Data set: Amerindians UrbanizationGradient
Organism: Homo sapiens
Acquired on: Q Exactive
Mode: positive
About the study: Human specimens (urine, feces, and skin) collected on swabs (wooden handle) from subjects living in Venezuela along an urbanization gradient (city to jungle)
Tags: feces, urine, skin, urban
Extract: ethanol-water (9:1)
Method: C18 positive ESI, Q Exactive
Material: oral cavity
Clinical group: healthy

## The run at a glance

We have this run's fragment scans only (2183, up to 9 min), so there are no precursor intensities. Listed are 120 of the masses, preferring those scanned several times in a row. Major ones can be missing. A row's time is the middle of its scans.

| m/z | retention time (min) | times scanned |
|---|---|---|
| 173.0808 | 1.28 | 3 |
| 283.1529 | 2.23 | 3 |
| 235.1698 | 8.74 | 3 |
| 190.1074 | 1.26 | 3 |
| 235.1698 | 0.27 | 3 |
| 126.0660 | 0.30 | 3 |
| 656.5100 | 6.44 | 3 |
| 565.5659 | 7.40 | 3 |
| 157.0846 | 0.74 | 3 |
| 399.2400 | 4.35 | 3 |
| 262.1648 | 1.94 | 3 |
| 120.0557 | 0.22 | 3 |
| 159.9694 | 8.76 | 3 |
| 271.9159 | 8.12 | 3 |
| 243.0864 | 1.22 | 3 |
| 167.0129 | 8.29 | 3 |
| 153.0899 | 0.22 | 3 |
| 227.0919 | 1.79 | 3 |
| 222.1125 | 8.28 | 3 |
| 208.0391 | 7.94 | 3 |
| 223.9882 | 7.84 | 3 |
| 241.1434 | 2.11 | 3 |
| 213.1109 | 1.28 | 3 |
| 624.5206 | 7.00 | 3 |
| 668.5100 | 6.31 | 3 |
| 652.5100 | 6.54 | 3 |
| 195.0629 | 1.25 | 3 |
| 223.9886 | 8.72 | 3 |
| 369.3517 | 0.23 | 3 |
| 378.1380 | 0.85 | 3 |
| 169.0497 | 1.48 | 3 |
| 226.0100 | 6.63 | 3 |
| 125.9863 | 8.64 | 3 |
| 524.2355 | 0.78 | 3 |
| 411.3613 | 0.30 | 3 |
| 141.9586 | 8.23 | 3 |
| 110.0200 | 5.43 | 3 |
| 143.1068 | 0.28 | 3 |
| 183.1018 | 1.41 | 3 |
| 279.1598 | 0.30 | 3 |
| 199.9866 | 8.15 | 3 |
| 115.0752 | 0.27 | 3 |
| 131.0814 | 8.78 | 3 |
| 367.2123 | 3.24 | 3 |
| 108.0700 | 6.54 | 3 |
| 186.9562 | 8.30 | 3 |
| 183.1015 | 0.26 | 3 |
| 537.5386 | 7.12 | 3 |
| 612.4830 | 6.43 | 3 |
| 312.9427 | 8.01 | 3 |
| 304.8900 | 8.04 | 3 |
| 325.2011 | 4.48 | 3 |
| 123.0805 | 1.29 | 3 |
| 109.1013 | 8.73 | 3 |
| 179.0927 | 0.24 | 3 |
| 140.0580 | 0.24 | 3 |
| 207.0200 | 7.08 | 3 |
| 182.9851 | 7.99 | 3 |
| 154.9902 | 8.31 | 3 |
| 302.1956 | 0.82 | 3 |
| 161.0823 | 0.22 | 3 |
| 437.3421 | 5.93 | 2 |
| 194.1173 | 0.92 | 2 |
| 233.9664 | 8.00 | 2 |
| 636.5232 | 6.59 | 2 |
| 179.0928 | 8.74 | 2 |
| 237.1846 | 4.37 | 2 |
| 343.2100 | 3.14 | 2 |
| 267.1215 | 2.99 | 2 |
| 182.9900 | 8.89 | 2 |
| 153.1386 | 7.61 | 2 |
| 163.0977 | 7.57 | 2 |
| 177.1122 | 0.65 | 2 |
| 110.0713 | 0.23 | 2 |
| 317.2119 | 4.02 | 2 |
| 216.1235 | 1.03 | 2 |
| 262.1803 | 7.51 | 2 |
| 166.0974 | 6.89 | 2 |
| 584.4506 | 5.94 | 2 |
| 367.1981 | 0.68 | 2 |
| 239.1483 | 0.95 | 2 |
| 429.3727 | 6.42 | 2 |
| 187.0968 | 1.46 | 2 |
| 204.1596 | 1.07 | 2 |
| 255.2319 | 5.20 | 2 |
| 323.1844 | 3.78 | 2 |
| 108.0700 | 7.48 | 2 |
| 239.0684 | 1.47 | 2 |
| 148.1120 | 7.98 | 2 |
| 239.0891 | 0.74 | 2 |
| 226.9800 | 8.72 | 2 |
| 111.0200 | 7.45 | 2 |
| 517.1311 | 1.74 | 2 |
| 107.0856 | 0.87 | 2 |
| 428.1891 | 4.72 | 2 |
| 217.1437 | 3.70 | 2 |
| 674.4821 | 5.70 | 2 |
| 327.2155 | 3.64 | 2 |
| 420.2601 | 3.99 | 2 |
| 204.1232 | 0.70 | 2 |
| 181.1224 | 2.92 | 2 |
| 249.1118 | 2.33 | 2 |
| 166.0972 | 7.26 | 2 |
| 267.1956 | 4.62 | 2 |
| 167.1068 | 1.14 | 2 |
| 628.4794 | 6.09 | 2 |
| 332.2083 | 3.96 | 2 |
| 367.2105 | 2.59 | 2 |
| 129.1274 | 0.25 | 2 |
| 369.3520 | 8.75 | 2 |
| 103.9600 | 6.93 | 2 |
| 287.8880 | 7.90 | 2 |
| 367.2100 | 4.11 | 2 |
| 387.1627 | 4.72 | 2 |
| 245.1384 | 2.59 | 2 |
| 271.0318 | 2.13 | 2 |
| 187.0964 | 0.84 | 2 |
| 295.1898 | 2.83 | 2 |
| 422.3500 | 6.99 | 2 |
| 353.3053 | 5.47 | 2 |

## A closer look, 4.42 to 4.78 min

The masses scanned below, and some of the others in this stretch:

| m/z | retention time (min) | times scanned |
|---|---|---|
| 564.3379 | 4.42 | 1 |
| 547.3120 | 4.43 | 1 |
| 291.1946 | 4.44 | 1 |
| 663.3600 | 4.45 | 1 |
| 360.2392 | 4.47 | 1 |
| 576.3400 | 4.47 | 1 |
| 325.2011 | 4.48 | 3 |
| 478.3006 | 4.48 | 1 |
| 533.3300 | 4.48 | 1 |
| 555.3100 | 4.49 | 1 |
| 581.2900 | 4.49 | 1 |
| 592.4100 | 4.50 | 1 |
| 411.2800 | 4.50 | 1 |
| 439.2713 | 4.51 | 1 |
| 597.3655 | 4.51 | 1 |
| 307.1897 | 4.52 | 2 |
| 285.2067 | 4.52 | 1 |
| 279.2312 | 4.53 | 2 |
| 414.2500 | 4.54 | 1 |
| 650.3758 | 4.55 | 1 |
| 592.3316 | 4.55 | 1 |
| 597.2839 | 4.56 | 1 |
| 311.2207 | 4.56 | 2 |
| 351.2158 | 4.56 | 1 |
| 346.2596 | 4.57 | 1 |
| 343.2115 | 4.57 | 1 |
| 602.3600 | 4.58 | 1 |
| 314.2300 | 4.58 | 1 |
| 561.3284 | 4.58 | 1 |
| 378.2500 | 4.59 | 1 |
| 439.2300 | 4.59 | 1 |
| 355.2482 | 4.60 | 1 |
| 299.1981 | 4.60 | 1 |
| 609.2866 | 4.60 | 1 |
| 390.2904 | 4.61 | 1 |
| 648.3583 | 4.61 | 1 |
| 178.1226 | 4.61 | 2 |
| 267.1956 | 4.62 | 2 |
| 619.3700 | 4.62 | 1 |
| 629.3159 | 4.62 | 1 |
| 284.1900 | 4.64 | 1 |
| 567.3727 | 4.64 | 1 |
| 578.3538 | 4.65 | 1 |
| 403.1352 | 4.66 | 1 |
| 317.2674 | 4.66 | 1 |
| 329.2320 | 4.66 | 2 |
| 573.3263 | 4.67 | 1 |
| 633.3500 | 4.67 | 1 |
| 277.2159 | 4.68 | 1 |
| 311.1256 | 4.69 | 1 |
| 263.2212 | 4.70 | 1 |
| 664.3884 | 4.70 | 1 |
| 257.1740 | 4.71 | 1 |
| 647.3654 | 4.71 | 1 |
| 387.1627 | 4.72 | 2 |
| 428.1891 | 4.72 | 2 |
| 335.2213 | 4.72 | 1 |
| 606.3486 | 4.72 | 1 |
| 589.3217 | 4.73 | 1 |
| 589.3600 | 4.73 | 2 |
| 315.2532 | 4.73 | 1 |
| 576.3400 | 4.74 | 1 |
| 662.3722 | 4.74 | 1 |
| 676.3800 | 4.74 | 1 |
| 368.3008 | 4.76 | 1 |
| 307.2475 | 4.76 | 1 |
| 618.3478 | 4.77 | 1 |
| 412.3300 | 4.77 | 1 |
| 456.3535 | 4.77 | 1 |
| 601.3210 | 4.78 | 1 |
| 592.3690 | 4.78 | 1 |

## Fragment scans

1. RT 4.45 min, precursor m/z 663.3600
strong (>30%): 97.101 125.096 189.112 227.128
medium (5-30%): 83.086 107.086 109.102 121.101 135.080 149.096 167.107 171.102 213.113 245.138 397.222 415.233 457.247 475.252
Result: C32H55O14+; most likely C32H54O14 as [M+H]+. No structure assigned.
Annotated peaks: 83.086 = C6H11+; 97.101 = C7H13+; 107.086 = C8H11+; 109.102 = C8H13+; 135.080 = C9H11O+; 149.096 = C10H13O+; 167.107 = C10H15O2+; 171.102 = C9H15O3+; 189.112 = C9H17O4+; 213.113 = C11H17O4+; 227.128 = C12H19O4+; 245.138 = C12H21O5+; 397.222 = C21H33O7+; 415.233 = C21H35O8+; 475.252 = C23H39O10+

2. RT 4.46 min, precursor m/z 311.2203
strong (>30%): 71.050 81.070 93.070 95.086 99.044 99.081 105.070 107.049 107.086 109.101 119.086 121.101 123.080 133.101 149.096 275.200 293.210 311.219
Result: Level 3: C18H32O5 | [M+H-H2O]+ | FA 18:2;O3 or isomer. The places of the oxygens and of any double bond are not determined. Class: fatty acid.
Annotated peaks: 81.070 = C6H9+; 93.070 = C7H9+; 95.086 = C7H11+; 105.070 = C8H9+; 107.086 = C8H11+; 109.101 = C8H13+; 119.086 = C9H11+; 149.096 = C10H13O+; 275.200 = C18H27O2+ (2 H2O lost); 293.210 = C18H29O3+ (H2O lost); 311.219 = C18H31O4+ (precursor)

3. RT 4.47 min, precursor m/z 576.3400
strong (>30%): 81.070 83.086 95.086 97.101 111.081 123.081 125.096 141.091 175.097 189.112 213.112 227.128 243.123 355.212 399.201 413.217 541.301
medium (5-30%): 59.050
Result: Ion formula probably C28H50NO11+.
Annotated peaks: 59.050 = C3H7O+; 81.070 = C6H9+; 83.086 = C6H11+; 95.086 = C7H11+; 97.101 = C7H13+; 111.081 = C7H11O+; 141.091 = C8H13O2+; 175.097 = C8H15O4+; 189.112 = C9H17O4+; 213.112 = C11H17O4+; 227.128 = C12H19O4+; 243.123 = C12H19O5+; 355.212 = C19H31O6+; 399.201 = C20H31O8+; 413.217 = C21H33O8+; 541.301 = C28H45O10+ (H2O + NH3 lost)

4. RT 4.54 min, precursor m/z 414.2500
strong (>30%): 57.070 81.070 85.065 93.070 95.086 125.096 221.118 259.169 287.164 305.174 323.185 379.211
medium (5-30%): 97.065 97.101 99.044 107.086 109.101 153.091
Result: C21H36NO7+; most likely C21H32O7 as [M+NH4]+. No structure assigned. This scan alone may not settle the call.
Annotated peaks: 57.070 = C4H9+; 81.070 = C6H9+; 85.065 = C5H9O+; 93.070 = C7H9+; 95.086 = C7H11+; 97.065 = C6H9O+; 97.101 = C7H13+; 99.044 = C5H7O2+; 107.086 = C8H11+; 109.101 = C8H13+; 153.091 = C9H13O2+; 221.118 = C13H17O3+; 287.164 = C18H23O3+; 305.174 = C18H25O4+; 323.185 = C18H27O5+ (C3H9NO2 lost); 379.211 = C21H31O6+ (H2O + NH3 lost)

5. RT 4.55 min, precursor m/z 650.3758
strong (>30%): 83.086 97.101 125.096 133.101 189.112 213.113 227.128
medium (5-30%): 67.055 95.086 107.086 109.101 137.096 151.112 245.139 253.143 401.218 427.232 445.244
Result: Ion formula probably C31H56NO13+.
Annotated peaks: 67.055 = C5H7+; 83.086 = C6H11+; 95.086 = C7H11+; 97.101 = C7H13+; 107.086 = C8H11+; 109.101 = C8H13+; 137.096 = C9H13O+; 151.112 = C10H15O+; 189.112 = C9H17O4+; 213.113 = C11H17O4+; 227.128 = C12H19O4+; 245.139 = C12H21O5+; 253.143 = C14H21O4+; 401.218 = C20H33O8+; 427.232 = C22H35O8+; 445.244 = C22H37O9+

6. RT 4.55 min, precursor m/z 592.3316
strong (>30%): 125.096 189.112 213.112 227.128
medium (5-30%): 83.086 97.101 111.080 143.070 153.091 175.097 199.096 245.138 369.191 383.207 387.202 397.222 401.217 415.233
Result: Ion formula probably C28H50NO12+.
Annotated peaks: 83.086 = C6H11+; 97.101 = C7H13+; 111.080 = C7H11O+; 143.070 = C7H11O3+; 153.091 = C9H13O2+; 175.097 = C8H15O4+; 189.112 = C9H17O4+; 199.096 = C10H15O4+; 213.112 = C11H17O4+; 227.128 = C12H19O4+; 245.138 = C12H21O5+; 369.191 = C19H29O7+; 383.207 = C20H31O7+; 387.202 = C19H31O8+; 397.222 = C21H33O7+; 401.217 = C20H33O8+; 415.233 = C21H35O8+

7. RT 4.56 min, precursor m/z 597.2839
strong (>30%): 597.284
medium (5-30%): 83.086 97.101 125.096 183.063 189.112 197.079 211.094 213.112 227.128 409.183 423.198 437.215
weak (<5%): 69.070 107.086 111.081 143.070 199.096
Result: Fragments with one fitting formula: 107.086 C8H11+, 97.101 C7H13+, 83.086 C6H11+, 69.070 C5H9+.

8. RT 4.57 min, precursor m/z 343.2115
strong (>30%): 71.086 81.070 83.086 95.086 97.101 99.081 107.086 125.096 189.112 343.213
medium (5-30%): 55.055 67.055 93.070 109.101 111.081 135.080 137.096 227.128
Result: Composition C18H31O6+; not identified further. This scan alone may not settle the call.
Annotated peaks: 55.055 = C4H7+; 67.055 = C5H7+; 71.086 = C5H11+; 81.070 = C6H9+; 83.086 = C6H11+; 93.070 = C7H9+; 95.086 = C7H11+; 97.101 = C7H13+; 99.081 = C6H11O+; 107.086 = C8H11+; 109.101 = C8H13+; 111.081 = C7H11O+; 135.080 = C9H11O+; 137.096 = C9H13O+; 189.112 = C9H17O4+; 227.128 = C12H19O4+; 343.213 = C18H31O6+ (precursor)

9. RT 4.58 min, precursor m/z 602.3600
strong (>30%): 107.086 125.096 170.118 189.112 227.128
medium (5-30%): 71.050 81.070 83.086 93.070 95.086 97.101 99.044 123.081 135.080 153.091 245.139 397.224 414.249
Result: Fragments with one fitting formula: 107.086 C8H11+, 97.101 C7H13+, 95.086 C7H11+, 93.070 C7H9+, 83.086 C6H11+, 81.070 C6H9+, 71.050 C4H7O+.

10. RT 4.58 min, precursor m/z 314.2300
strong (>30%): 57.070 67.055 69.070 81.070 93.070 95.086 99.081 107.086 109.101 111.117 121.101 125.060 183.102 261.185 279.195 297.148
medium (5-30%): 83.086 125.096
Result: Ion formula probably C17H32NO4+.
Annotated peaks: 57.070 = C4H9+; 67.055 = C5H7+; 69.070 = C5H9+; 81.070 = C6H9+; 83.086 = C6H11+; 93.070 = C7H9+; 95.086 = C7H11+; 99.081 = C6H11O+; 107.086 = C8H11+; 109.101 = C8H13+; 111.117 = C8H15+; 125.060 = C7H9O2+; 183.102 = C10H15O3+; 261.185 = C17H25O2+ (2 H2O + NH3 lost); 279.195 = C17H27O3+ (H2O + NH3 lost)

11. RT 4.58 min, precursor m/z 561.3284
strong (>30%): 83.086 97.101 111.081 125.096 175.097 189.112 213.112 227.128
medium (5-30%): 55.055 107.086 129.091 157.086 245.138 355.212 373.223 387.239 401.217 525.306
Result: Ion formula probably C28H49O11+.
Annotated peaks: 55.055 = C4H7+; 83.086 = C6H11+; 97.101 = C7H13+; 107.086 = C8H11+; 111.081 = C7H11O+; 129.091 = C7H13O2+; 157.086 = C8H13O3+; 175.097 = C8H15O4+; 189.112 = C9H17O4+; 213.112 = C11H17O4+; 227.128 = C12H19O4+; 245.138 = C12H21O5+; 355.212 = C19H31O6+; 373.223 = C19H33O7+; 387.239 = C20H35O7+; 401.217 = C20H33O8+; 525.306 = C28H45O9+ (2 H2O lost)

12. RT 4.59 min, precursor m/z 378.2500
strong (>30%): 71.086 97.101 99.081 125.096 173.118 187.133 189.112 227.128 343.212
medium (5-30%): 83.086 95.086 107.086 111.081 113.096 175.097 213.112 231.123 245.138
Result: Ion formula probably C18H36NO7+.
Annotated peaks: 71.086 = C5H11+; 83.086 = C6H11+; 95.086 = C7H11+; 97.101 = C7H13+; 99.081 = C6H11O+; 107.086 = C8H11+; 111.081 = C7H11O+; 113.096 = C7H13O+; 173.118 = C9H17O3+; 175.097 = C8H15O4+; 187.133 = C10H19O3+; 189.112 = C9H17O4+; 231.123 = C11H19O5+; 245.138 = C12H21O5+; 343.212 = C18H31O6+ (H2O + NH3 lost)

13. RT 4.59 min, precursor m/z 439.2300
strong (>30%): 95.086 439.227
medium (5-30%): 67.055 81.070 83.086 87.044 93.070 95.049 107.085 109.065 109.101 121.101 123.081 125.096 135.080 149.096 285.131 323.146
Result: Fragments with one fitting formula: 109.101 C8H13+, 107.085 C8H11+, 95.086 C7H11+, 93.070 C7H9+, 87.044 C4H7O2+, 83.086 C6H11+, 81.070 C6H9+, 67.055 C5H7+. Tentative formulas, best first: C27H35O3S+ 0.20; C21H36NaO8+ 0.08.

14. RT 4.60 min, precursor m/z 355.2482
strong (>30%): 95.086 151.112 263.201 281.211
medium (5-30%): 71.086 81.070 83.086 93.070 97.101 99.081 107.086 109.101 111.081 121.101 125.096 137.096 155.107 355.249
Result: C20H35O5+; most likely C20H34O5 as [M+H]+. No structure assigned.
Annotated peaks: 71.086 = C5H11+; 81.070 = C6H9+; 83.086 = C6H11+; 93.070 = C7H9+; 95.086 = C7H11+; 97.101 = C7H13+; 99.081 = C6H11O+; 107.086 = C8H11+; 109.101 = C8H13+; 111.081 = C7H11O+; 137.096 = C9H13O+; 151.112 = C10H15O+; 155.107 = C9H15O2+; 263.201 = C17H27O2+ (C3H8O3 lost); 281.211 = C17H29O3+ (C3H6O2 lost); 355.249 = C20H35O5+ (precursor)

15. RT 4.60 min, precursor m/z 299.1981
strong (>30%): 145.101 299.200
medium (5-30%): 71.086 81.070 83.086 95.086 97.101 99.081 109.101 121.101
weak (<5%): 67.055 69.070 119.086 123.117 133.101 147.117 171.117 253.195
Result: Composition C18H28NaO2+; not identified further. Another ion of the same compound would help confirm this.
Annotated peaks: 67.055 = C5H7+; 69.070 = C5H9+; 71.086 = C5H11+; 81.070 = C6H9+; 83.086 = C6H11+; 95.086 = C7H11+; 97.101 = C7H13+; 99.081 = C6H11O+; 109.101 = C8H13+; 119.086 = C9H11+; 123.117 = C9H15+; 145.101 = C11H13+; 147.117 = C11H15+; 171.117 = C13H15+; 299.200 = C18H28NaO2+ (precursor)

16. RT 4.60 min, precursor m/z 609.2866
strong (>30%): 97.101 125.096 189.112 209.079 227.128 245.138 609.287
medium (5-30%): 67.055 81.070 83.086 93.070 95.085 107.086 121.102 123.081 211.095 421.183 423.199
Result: Ion formula probably C29H46NaO12+. Another ion of the same compound would help confirm this.
Annotated peaks: 67.055 = C5H7+; 81.070 = C6H9+; 83.086 = C6H11+; 93.070 = C7H9+; 95.085 = C7H11+; 97.101 = C7H13+; 107.086 = C8H11+; 189.112 = C9H17O4+; 209.079 = C9H14NaO4+; 211.095 = C9H16NaO4+; 227.128 = C12H19O4+; 245.138 = C12H21O5+; 421.183 = C20H30NaO8+; 423.199 = C20H32NaO8+; 609.287 = C29H46NaO12+ (precursor)

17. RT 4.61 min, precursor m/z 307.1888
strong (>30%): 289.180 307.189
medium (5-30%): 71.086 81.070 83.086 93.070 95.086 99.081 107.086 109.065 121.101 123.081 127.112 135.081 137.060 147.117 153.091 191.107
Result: Ion formula probably C18H27O4+. This scan alone may not settle the call.
Annotated peaks: 71.086 = C5H11+; 81.070 = C6H9+; 83.086 = C6H11+; 93.070 = C7H9+; 95.086 = C7H11+; 99.081 = C6H11O+; 107.086 = C8H11+; 109.065 = C7H9O+; 127.112 = C8H15O+; 135.081 = C9H11O+; 137.060 = C8H9O2+; 147.117 = C11H15+; 153.091 = C9H13O2+; 191.107 = C12H15O2+; 289.180 = C18H25O3+ (H2O lost); 307.189 = C18H27O4+ (precursor)

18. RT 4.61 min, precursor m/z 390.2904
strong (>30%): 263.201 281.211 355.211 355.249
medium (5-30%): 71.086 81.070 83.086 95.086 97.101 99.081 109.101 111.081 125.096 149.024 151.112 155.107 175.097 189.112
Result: Fragments with one fitting formula: 109.101 C8H13+, 97.101 C7H13+, 95.086 C7H11+, 83.086 C6H11+, 81.070 C6H9+, 71.086 C5H11+.

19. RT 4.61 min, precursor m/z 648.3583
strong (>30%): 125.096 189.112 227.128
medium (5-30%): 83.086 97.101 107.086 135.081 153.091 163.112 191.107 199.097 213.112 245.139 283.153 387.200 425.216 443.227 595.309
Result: Fragments with one fitting formula: 107.086 C8H11+, 97.101 C7H13+, 83.086 C6H11+. Tentative formulas, best first: C31H54NO13+ 0.35.

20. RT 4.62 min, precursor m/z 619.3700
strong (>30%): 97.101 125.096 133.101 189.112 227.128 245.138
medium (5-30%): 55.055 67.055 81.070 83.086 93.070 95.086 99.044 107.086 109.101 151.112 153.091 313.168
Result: Ion formula probably C31H55O12+. Another ion of the same compound would help confirm this.
Annotated peaks: 55.055 = C4H7+; 67.055 = C5H7+; 81.070 = C6H9+; 83.086 = C6H11+; 93.070 = C7H9+; 95.086 = C7H11+; 97.101 = C7H13+; 99.044 = C5H7O2+; 107.086 = C8H11+; 109.101 = C8H13+; 151.112 = C10H15O+; 153.091 = C9H13O2+; 189.112 = C9H17O4+; 227.128 = C12H19O4+; 245.138 = C12H21O5+

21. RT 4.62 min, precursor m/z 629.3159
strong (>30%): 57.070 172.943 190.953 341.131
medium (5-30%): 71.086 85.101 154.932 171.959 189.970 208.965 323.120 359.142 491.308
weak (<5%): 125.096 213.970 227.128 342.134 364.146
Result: Ion formula probably C29H50NaO13+. Another ion of the same compound would help confirm this. Some main peaks are unassigned, so the spectrum may be mixed.

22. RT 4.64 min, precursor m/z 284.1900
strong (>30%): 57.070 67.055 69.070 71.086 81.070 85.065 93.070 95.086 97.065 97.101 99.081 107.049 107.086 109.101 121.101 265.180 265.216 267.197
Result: Fragments with one fitting formula: 109.101 C8H13+, 107.086 C8H11+, 97.101 C7H13+, 95.086 C7H11+, 93.070 C7H9+, 81.070 C6H9+, 71.086 C5H11+, 69.070 C5H9+, 67.055 C5H7+, 57.070 C4H9+.

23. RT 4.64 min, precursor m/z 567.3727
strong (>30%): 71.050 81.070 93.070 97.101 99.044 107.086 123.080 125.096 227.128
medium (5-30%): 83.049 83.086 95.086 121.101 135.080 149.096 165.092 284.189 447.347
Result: Fragments with one fitting formula: 107.086 C8H11+, 97.101 C7H13+, 95.086 C7H11+, 93.070 C7H9+, 83.086 C6H11+, 83.049 C5H7O+, 81.070 C6H9+, 71.050 C4H7O+.

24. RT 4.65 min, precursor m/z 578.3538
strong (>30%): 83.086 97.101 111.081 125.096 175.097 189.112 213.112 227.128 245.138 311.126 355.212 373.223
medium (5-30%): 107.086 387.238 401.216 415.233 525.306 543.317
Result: Ion formula probably C28H52NO11+.
Annotated peaks: 83.086 = C6H11+; 97.101 = C7H13+; 107.086 = C8H11+; 111.081 = C7H11O+; 175.097 = C8H15O4+; 189.112 = C9H17O4+; 213.112 = C11H17O4+; 227.128 = C12H19O4+; 245.138 = C12H21O5+; 355.212 = C19H31O6+; 373.223 = C19H33O7+; 387.238 = C20H35O7+; 401.216 = C20H33O8+; 415.233 = C21H35O8+; 525.306 = C28H45O9+ (2 H2O + NH3 lost); 543.317 = C28H47O10+ (H2O + NH3 lost)

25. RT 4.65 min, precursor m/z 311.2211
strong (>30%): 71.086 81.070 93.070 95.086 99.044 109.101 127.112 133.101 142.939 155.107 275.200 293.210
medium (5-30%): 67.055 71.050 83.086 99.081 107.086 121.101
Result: Composition C18H31O4+; not identified further.
Annotated peaks: 67.055 = C5H7+; 71.050 = C4H7O+; 71.086 = C5H11+; 81.070 = C6H9+; 83.086 = C6H11+; 93.070 = C7H9+; 95.086 = C7H11+; 99.044 = C5H7O2+; 99.081 = C6H11O+; 107.086 = C8H11+; 109.101 = C8H13+; 127.112 = C8H15O+; 155.107 = C9H15O2+; 275.200 = C18H27O2+ (2 H2O lost); 293.210 = C18H29O3+ (H2O lost)

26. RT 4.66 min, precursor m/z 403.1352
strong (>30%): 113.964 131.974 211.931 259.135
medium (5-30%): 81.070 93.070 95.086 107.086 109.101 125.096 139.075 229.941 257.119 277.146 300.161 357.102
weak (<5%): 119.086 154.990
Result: Fragments with one fitting formula: 109.101 C8H13+, 107.086 C8H11+, 95.086 C7H11+, 93.070 C7H9+, 81.070 C6H9+.

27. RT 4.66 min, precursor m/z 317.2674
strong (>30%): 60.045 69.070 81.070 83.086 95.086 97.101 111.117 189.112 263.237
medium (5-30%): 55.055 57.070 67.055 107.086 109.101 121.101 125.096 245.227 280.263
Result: Composition C18H37O4+; not identified further. Class: Fatty Acyls.
Annotated peaks: 55.055 = C4H7+; 57.070 = C4H9+; 67.055 = C5H7+; 69.070 = C5H9+; 81.070 = C6H9+; 83.086 = C6H11+; 95.086 = C7H11+; 97.101 = C7H13+; 107.086 = C8H11+; 109.101 = C8H13+; 111.117 = C8H15+; 189.112 = C9H17O4+; 245.227 = C18H29+; 263.237 = C18H31O+ (3 H2O lost)

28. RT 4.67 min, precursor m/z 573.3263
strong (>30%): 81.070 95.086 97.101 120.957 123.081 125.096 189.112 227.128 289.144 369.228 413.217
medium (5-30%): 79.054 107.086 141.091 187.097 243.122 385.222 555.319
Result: Neutral losses: H2O to 555.319. Tentative formulas, best first: C29H49O11+ 0.75. If C29H49O11+: fragments: 555.319 C29H47O10+, 413.217 C21H33O8+, 385.222 C20H33O7+, 369.228 C20H33O6+, 289.144 C17H21O4+, 243.122 C12H19O5+, 227.128 C12H19O4+, 189.112 C9H17O4+, 187.097 C9H15O4+, 141.091 C8H13O2+, 107.086 C8H11+, 97.101 C7H13+, 95.086 C7H11+, 81.070 C6H9+, 79.054 C6H7+.

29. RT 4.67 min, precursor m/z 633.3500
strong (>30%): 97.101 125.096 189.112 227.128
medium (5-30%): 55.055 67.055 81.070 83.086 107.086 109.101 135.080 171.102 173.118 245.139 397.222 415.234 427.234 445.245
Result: Ion formula probably C31H53O13+. Another ion of the same compound would help confirm this.
Annotated peaks: 55.055 = C4H7+; 67.055 = C5H7+; 81.070 = C6H9+; 83.086 = C6H11+; 97.101 = C7H13+; 107.086 = C8H11+; 109.101 = C8H13+; 135.080 = C9H11O+; 171.102 = C9H15O3+; 173.118 = C9H17O3+; 189.112 = C9H17O4+; 227.128 = C12H19O4+; 245.139 = C12H21O5+; 397.222 = C21H33O7+; 415.234 = C21H35O8+; 427.234 = C22H35O8+; 445.245 = C22H37O9+

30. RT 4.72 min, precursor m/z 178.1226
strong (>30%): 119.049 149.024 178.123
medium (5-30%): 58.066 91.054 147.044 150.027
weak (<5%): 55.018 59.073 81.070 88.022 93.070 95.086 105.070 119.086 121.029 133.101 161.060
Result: C11H16NO+; most likely C11H16NO as [M]+. No structure assigned.

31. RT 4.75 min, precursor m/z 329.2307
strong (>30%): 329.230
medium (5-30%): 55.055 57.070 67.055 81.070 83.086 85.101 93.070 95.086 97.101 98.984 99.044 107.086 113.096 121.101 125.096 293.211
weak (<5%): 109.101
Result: C16H34NaO5+; most likely C16H34O5 as [M+Na]+. No structure assigned. Class: Organooxygen compounds. Another ion of the same compound would help confirm this.
Annotated peaks: 55.055 = C4H7+; 57.070 = C4H9+; 67.055 = C5H7+; 81.070 = C6H9+; 83.086 = C6H11+; 85.101 = C6H13+; 93.070 = C7H9+; 95.086 = C7H11+; 97.101 = C7H13+; 99.044 = C5H7O2+; 107.086 = C8H11+; 109.101 = C8H13+; 113.096 = C7H13O+; 329.230 = C16H34NaO5+ (precursor)

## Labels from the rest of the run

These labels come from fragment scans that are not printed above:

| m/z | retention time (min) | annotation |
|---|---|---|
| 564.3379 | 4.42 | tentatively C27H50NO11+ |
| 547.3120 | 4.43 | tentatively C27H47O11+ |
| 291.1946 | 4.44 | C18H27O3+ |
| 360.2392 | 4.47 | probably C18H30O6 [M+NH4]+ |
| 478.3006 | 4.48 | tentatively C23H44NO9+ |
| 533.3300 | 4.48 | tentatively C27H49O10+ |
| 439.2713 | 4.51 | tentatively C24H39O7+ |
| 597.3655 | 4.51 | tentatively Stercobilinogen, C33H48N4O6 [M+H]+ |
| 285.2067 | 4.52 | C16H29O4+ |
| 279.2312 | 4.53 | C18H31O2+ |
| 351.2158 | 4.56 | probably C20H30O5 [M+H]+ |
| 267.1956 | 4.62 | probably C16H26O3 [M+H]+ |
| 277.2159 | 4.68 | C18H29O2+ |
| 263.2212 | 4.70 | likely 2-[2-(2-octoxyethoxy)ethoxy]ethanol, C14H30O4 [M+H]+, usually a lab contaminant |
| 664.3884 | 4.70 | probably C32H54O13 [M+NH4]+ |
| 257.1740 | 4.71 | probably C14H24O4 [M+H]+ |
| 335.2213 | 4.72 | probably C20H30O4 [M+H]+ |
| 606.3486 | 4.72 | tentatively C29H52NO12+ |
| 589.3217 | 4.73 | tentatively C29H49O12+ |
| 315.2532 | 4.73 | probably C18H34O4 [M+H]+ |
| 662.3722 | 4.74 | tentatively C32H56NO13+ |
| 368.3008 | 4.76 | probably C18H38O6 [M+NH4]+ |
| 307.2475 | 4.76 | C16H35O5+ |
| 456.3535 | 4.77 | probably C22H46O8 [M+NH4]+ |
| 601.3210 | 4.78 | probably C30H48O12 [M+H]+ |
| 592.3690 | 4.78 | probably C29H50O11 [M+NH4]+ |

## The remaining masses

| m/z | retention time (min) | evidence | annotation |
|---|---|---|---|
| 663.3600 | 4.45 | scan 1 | probably C32H54O14 [M+H]+ |
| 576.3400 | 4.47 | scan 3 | tentatively C28H50NO11+ |
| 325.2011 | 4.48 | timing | probably [M+H-H2O]+ of the molecule that gives 360.2392 (C18H30O6) |
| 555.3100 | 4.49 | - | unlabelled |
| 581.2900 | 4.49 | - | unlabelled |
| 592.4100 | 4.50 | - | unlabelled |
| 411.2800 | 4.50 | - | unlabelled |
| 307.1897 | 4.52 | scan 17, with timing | probably [M+H-2H2O]+ of the molecule that gives 360.2392 (C18H30O6) |
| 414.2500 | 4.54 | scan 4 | probably C21H32O7 [M+NH4]+ |
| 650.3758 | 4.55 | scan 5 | tentatively C31H56NO13+ |
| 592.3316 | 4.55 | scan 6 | tentatively C28H50NO12+ |
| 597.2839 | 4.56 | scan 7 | unlabelled |
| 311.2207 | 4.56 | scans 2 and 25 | tentatively FA 18:2;O3 or an isomer, C18H32O5 [M+H-H2O]+ |
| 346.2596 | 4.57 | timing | probably [M+NH4]+ of the molecule that gives 311.2207 (tentatively FA 18:2;O3 or an isomer) |
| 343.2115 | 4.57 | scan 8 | probably C18H31O6+ |
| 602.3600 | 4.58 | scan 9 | unlabelled |
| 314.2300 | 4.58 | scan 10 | tentatively C17H32NO4+ |
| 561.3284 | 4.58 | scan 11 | tentatively C28H49O11+ |
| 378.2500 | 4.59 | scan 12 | tentatively C18H36NO7+ |
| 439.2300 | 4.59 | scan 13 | unlabelled |
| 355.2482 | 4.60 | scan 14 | probably C20H34O5 [M+H]+ |
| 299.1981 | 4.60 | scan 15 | probably C18H28NaO2+ |
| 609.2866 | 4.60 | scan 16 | tentatively C29H46NaO12+ |
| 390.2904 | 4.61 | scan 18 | unlabelled |
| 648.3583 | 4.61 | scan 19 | unlabelled |
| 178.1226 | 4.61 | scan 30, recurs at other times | probably C11H16NO [M]+ (perhaps background, or a peak's tail) |
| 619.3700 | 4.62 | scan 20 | tentatively C31H55O12+ |
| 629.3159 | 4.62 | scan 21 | tentatively C29H50NaO13+ (the spectrum may be mixed) |
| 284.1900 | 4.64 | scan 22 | unlabelled |
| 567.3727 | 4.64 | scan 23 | unlabelled |
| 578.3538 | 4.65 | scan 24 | tentatively C28H52NO11+ |
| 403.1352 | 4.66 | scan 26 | unlabelled |
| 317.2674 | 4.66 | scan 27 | C18H37O4+ |
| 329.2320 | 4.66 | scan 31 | probably C16H34O5 [M+Na]+ |
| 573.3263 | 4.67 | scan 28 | unlabelled |
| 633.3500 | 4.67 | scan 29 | tentatively C31H53O13+ |
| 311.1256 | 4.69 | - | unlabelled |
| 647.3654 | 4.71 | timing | probably [M+H]+ of the molecule that gives 664.3884 (C32H54O13) |
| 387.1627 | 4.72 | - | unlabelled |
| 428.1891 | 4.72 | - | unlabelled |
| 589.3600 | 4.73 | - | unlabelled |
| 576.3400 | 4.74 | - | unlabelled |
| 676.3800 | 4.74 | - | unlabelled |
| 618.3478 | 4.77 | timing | probably [M+NH4]+ of the molecule that gives 601.3210 (C30H48O12) |
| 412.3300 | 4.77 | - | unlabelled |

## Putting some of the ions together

- At 4.47 min, 3 masses probably come from one molecule, C18H30O6: 360.2392 [M+NH4]+, 325.2011 [M+H-H2O]+ and 307.1897 [M+H-2H2O]+.
- At 4.56 min, 2 masses probably come from one molecule, tentatively FA 18:2;O3 or an isomer (C18H32O5): 311.2207 [M+H-H2O]+ and 346.2596 [M+NH4]+.
- At 4.70 min, 2 masses probably come from one molecule, C32H54O13: 664.3884 [M+NH4]+ and 647.3654 [M+H]+.
- At 4.78 min, 2 masses probably come from one molecule, C30H48O12: 601.3210 [M+H]+ and 618.3478 [M+NH4]+.